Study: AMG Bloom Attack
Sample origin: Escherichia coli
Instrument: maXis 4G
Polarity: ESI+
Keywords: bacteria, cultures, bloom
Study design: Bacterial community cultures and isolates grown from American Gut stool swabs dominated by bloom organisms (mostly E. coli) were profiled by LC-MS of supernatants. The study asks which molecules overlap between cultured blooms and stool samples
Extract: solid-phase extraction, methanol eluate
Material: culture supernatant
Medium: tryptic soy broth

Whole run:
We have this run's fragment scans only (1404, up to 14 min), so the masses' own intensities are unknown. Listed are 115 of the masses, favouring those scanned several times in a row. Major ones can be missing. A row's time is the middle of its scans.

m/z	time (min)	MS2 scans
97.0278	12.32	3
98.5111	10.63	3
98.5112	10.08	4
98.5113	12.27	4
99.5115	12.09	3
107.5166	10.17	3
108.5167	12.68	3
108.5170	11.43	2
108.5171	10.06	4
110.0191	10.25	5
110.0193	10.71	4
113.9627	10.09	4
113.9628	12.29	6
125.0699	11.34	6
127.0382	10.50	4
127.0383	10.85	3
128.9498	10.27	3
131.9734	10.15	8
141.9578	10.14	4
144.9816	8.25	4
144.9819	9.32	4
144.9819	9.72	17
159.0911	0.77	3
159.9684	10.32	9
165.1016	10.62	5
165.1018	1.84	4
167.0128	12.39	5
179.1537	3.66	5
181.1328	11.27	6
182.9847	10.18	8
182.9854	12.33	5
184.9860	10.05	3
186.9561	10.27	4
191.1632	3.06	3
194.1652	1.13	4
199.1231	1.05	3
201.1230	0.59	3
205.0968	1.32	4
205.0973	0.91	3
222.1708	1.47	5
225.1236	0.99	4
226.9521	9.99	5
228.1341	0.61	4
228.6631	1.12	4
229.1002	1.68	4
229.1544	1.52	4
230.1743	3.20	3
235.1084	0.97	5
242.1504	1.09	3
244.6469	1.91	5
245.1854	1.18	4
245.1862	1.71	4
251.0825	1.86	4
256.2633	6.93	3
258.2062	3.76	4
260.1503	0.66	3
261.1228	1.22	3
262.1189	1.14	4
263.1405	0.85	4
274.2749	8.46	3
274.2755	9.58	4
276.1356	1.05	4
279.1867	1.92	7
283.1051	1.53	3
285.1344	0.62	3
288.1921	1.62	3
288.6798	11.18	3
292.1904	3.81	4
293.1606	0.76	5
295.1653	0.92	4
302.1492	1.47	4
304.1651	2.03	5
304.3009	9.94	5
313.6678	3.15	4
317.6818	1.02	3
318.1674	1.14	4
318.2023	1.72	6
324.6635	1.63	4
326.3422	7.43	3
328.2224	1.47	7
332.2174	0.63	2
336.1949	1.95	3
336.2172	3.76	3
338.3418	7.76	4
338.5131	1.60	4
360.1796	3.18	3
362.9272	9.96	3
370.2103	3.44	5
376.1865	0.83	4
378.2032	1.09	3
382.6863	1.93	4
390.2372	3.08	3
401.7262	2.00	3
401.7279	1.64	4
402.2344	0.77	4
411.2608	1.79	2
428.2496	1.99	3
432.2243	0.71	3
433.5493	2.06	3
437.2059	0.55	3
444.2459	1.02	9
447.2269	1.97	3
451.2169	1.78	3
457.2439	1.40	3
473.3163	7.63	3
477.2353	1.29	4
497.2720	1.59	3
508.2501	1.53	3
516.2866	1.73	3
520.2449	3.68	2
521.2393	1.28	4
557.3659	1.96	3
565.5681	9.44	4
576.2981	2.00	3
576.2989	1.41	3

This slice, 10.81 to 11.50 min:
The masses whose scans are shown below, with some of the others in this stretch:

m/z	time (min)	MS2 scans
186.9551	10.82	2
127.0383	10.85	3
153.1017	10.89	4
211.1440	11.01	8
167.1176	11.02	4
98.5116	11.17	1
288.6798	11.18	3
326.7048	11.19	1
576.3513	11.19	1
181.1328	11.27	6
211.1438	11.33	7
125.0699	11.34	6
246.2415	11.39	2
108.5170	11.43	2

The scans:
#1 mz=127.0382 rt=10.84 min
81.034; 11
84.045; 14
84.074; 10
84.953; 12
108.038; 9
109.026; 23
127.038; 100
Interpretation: The ion is C6H7O3+. A better scan would help confirm this.

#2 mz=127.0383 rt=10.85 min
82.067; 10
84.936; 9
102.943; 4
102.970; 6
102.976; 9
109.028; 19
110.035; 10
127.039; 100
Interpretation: Best ion formula, uncertain: C6H7O3+.

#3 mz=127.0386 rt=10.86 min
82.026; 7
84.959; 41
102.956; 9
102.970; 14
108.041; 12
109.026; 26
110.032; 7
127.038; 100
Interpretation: The ion is C6H7O3+. A better scan would help confirm this.

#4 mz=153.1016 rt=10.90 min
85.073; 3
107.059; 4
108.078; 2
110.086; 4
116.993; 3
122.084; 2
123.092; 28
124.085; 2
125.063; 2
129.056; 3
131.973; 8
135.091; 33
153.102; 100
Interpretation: The ion is C8H13N2O+. A better scan would help confirm this.
Peak formulas, by exact mass:
- 153.102 precursor
- 135.091 C8H11N2+ loss of H2O
- 123.092 C7H11N2+ loss of CH2O
- 107.059 C6H7N2+ loss of C2H6O

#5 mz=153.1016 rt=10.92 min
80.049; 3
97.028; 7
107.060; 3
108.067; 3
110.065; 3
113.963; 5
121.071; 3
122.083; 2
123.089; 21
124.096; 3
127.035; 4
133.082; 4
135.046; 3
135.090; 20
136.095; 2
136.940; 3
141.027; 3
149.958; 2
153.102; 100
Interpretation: The ion is C8H13N2O+. A better scan would help confirm this.

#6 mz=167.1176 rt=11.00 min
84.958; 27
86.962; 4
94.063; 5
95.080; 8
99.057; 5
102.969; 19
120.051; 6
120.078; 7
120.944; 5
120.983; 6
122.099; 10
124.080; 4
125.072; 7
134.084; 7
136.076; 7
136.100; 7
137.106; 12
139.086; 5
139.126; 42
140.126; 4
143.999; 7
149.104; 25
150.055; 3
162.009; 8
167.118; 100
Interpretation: Best ion formula, uncertain: C9H15N2O+.

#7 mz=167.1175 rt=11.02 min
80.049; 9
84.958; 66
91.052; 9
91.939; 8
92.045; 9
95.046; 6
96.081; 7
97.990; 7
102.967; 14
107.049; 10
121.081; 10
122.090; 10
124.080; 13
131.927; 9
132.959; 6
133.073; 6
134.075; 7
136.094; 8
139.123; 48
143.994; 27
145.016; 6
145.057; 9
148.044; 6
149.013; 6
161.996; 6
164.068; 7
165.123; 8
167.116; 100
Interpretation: Best ion formula, uncertain: C9H15N2O+. A better scan would help confirm this.

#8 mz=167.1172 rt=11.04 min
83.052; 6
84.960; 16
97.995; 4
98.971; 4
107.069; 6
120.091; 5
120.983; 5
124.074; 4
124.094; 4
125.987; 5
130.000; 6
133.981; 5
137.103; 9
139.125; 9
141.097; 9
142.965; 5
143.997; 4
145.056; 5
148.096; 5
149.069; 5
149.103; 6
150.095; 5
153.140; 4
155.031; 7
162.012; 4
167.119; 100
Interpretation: Best ion formula, uncertain: C9H15N2O+. A better scan would help confirm this.

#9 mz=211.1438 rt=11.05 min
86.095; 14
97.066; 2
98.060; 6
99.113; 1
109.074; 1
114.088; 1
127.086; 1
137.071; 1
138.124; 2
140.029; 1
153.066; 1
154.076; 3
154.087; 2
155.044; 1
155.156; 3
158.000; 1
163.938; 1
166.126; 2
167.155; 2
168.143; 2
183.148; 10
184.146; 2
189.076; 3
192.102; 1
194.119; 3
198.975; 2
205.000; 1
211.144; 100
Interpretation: [M+H]+ of C11H18N2O2; a weak lead is Cyclo(proline-leucine), CC(C)CC1NC(=O)C2CCCN2C1=O or something close to it. Class: Carboxylic acids and derivatives.
Peak formulas, by exact mass:
- 211.144 precursor
- 183.148 C10H19N2O+ loss of CO
- 154.087 C8H12NO2+ loss of C3H7N
- 153.066 C7H9N2O2+ loss of C4H10
- 137.071 C7H9N2O+ loss of C4H10O
- 127.086 C6H11N2O+ loss of C5H8O
- 109.074 C6H9N2+ loss of C5H10O2
- 98.060 C5H8NO+ loss of C6H11NO
- 86.095 C5H12N+ loss of C6H7NO2

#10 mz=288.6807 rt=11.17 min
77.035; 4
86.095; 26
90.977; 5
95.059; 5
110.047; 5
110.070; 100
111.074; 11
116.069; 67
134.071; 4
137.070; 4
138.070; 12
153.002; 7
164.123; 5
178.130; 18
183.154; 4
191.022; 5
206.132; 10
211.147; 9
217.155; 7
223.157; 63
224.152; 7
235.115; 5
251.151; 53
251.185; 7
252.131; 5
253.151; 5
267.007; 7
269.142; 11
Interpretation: Fragments with one fitting formula: 86.095 C5H12N+. Often a marker: 86.095 (leucine or isoleucine immonium); isomers are possible.

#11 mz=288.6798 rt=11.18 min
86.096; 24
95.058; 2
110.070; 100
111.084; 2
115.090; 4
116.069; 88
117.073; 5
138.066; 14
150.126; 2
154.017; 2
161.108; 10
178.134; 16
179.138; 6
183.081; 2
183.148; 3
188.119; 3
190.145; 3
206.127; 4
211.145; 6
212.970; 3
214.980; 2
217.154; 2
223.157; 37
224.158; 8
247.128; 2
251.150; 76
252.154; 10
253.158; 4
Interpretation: Fragments with one fitting formula: 86.096 C5H12N+. Often a marker: 86.096 (leucine or isoleucine immonium); isomers are possible.

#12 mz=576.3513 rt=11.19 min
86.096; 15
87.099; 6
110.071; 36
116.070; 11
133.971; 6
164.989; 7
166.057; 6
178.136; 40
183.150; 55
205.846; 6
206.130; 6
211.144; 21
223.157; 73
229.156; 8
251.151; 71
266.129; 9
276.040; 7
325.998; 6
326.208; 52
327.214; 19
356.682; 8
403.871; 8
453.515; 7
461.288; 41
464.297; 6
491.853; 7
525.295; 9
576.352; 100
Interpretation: Likely formula C28H45N7O6 ([M+H]+, ion C28H46N7O6+). Class: Polypeptides.
Peak formulas, by exact mass:
- 576.352 precursor
- 266.129 C16H16N3O+
- 211.144 C11H19N2O2+
- 183.150 C10H19N2O+
- 133.971 C2NO6+
- 116.070 C5H10NO2+
- 110.071 C5H8N3+
- 86.096 C5H12N+
Possible structures for C28H45N7O6 [M+H]+ (probability):
- CC(C)CC(NC(=O)C1CCCN1C(=O)C(CC(C)C)NC(=O)C(N)Cc1cnc[nH]1)C(=O)N1CCCC1C(=O)O, p=0.13
- CCC(C)C(NC(=O)C1CCCN1C(=O)C(NC(=O)C(N)Cc1cnc[nH]1)C(C)CC)C(=O)N1CCCC1C(=O)O (in silico), p=0.04
- CCC(C)C(NC(=O)C(N)Cc1cnc[nH]1)C(=O)N1CCCC1C(=O)NC(CC(C)C)C(=O)N1CCCC1C(=O)O (in silico), p=0.03
- none of these, p=0.80

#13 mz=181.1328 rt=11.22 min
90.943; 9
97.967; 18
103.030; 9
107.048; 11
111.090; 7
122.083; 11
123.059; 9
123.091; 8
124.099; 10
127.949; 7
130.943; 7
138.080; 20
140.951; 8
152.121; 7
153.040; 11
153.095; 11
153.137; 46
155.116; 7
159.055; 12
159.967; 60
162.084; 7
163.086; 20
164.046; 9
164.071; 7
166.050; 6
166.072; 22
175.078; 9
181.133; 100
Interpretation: Best ion formula, uncertain: C10H17N2O+. A better scan would help confirm this.

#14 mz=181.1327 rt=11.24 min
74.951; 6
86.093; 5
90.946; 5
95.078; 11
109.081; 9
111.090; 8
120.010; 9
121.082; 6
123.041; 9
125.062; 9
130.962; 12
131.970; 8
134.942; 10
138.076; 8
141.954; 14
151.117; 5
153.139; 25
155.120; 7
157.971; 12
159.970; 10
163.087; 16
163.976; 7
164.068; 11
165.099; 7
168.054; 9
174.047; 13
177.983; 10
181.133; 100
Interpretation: Best ion formula, uncertain: C10H17N2O+. A better scan would help confirm this.

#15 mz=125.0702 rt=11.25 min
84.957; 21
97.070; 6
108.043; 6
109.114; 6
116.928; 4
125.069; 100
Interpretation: Best ion formula, uncertain: C6H9N2O+. A better scan would help confirm this.

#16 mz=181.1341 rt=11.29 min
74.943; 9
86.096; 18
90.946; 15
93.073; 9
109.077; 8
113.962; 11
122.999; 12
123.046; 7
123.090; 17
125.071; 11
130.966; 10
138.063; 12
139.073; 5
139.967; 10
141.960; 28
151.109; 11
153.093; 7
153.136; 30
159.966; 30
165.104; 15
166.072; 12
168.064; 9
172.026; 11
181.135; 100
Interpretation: Mass differences fit C4H8 to 125.071. Fragments with one fitting formula: 109.077 C6H9N2+, 86.096 C5H12N+. Often a marker: 86.096 (leucine or isoleucine immonium); isomers are possible.

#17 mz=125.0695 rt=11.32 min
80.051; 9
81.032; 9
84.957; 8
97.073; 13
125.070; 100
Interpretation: Best ion formula, uncertain: C6H9N2O+. A better scan would help confirm this.

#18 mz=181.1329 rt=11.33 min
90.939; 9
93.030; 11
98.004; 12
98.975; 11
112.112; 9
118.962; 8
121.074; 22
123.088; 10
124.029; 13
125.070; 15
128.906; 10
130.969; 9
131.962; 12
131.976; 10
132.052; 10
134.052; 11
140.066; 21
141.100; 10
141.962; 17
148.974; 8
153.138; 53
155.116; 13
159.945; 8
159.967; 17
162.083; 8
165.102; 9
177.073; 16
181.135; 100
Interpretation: Mass differences fit CO to 153.138, C4H8 to 125.070. Fragments with one fitting formula: 153.138 C9H17N2+, 112.112 C7H14N+.

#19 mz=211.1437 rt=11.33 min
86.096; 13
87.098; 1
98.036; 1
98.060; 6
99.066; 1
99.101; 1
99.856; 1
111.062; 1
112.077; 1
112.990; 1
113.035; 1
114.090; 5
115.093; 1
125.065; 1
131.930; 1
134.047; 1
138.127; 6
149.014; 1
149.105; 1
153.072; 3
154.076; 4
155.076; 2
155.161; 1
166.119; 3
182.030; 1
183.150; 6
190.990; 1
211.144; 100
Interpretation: [M+H]+ of C11H18N2O2; a weak lead is Cyclo(proline-leucine), CC(C)CC1NC(=O)C2CCCN2C1=O or something close to it. Class: Carboxylic acids and derivatives.
Peak formulas, by exact mass:
- 211.144 precursor
- 183.150 C10H19N2O+ loss of CO
- 149.105 C9H13N2+ loss of C2H6O2
- 138.127 C9H16N+ loss of C2H3NO2
- 114.090 C6H12NO+ loss of C5H7NO
- 113.035 C4H5N2O2+ loss of C7H14
- 112.077 C6H10NO+ loss of C5H9NO
- 98.060 C5H8NO+ loss of C6H11NO
- 86.096 C5H12N+ loss of C6H7NO2

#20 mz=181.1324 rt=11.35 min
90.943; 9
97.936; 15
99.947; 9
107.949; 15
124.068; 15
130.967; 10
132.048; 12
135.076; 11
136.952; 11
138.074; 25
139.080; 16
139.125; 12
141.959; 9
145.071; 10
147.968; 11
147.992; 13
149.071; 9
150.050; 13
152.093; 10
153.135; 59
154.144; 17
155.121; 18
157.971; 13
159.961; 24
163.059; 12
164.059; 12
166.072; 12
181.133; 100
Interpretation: Best ion formula, uncertain: C10H17N2O+. A better scan would help confirm this. Some main peaks are unassigned, so the spectrum may be mixed.

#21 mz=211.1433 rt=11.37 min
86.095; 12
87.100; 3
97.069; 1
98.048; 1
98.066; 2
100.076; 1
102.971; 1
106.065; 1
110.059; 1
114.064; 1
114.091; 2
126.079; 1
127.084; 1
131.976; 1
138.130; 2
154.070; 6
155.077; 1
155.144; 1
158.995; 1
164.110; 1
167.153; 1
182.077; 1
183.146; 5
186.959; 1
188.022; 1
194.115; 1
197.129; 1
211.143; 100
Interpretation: Best ion formula, uncertain: C11H19N2O2+. Class: Carboxylic acids and derivatives.
Peak formulas, by exact mass:
- 211.143 precursor
- 197.129 C10H17N2O2+ loss of CH2
- 194.115 C11H16NO2+ loss of NH3
- 183.146 C10H19N2O+ loss of CO
- 167.153 C10H19N2+ loss of CO2
- 155.144 C10H19O+ loss of CN2O
- 114.091 C6H12NO+ loss of C5H7NO
- 110.059 C6H8NO+ loss of C5H11NO
- 106.065 C7H8N+ loss of C4H11NO2
- 100.076 C5H10NO+ loss of C6H9NO
- 86.095 C5H12N+ loss of C6H7NO2
Possible structures for C11H18N2O2 [M+H]+ (probability):
- Cyclo(proline-leucine), CC(C)CC1NC(=O)C2CCCN2C1=O, p=0.35
- CCCCC1NC(=O)C2CCCN2C1=O, p=0.07
- none of these, p=0.58

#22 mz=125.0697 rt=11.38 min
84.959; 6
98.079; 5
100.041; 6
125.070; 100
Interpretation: Best ion formula, uncertain: C6H9N2O+. A better scan would help confirm this.

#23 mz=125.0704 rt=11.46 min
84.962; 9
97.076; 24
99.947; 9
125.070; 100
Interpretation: Likely formula C6H8N2O ([M+H]+, ion C6H9N2O+).
Peak formulas, by exact mass:
- 125.070 precursor
- 97.076 C5H9N2+ loss of CO
Possible structures for C6H8N2O [M+H]+ (probability):
- 4-ethyl-4H-pyridazin-5-one, CCC1C=NN=CC1=O, p=0.27
- none of these, p=0.73

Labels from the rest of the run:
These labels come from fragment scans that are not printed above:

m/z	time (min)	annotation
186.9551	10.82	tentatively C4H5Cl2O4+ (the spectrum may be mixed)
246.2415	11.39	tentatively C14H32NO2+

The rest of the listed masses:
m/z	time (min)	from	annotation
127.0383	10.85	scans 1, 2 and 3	probably C6H7O3+
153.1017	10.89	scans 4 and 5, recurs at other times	probably C8H13N2O+ (perhaps background, or a peak's tail)
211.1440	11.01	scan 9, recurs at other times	tentatively Cyclo(proline-leucine) or an isomer, C11H18N2O2 [M+H]+ (perhaps background, or a peak's tail)
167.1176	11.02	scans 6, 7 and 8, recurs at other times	tentatively C9H15N2O+ (perhaps background, or a peak's tail)
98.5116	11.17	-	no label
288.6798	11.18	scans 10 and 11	no label
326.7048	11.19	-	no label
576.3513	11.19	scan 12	probably C28H45N7O6 [M+H]+
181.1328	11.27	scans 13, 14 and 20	tentatively C10H17N2O+
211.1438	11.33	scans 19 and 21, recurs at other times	tentatively Cyclo(proline-leucine) or an isomer, C11H18N2O2 [M+H]+ (perhaps background, or a peak's tail)
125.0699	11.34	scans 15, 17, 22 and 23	probably C6H8N2O [M+H]+
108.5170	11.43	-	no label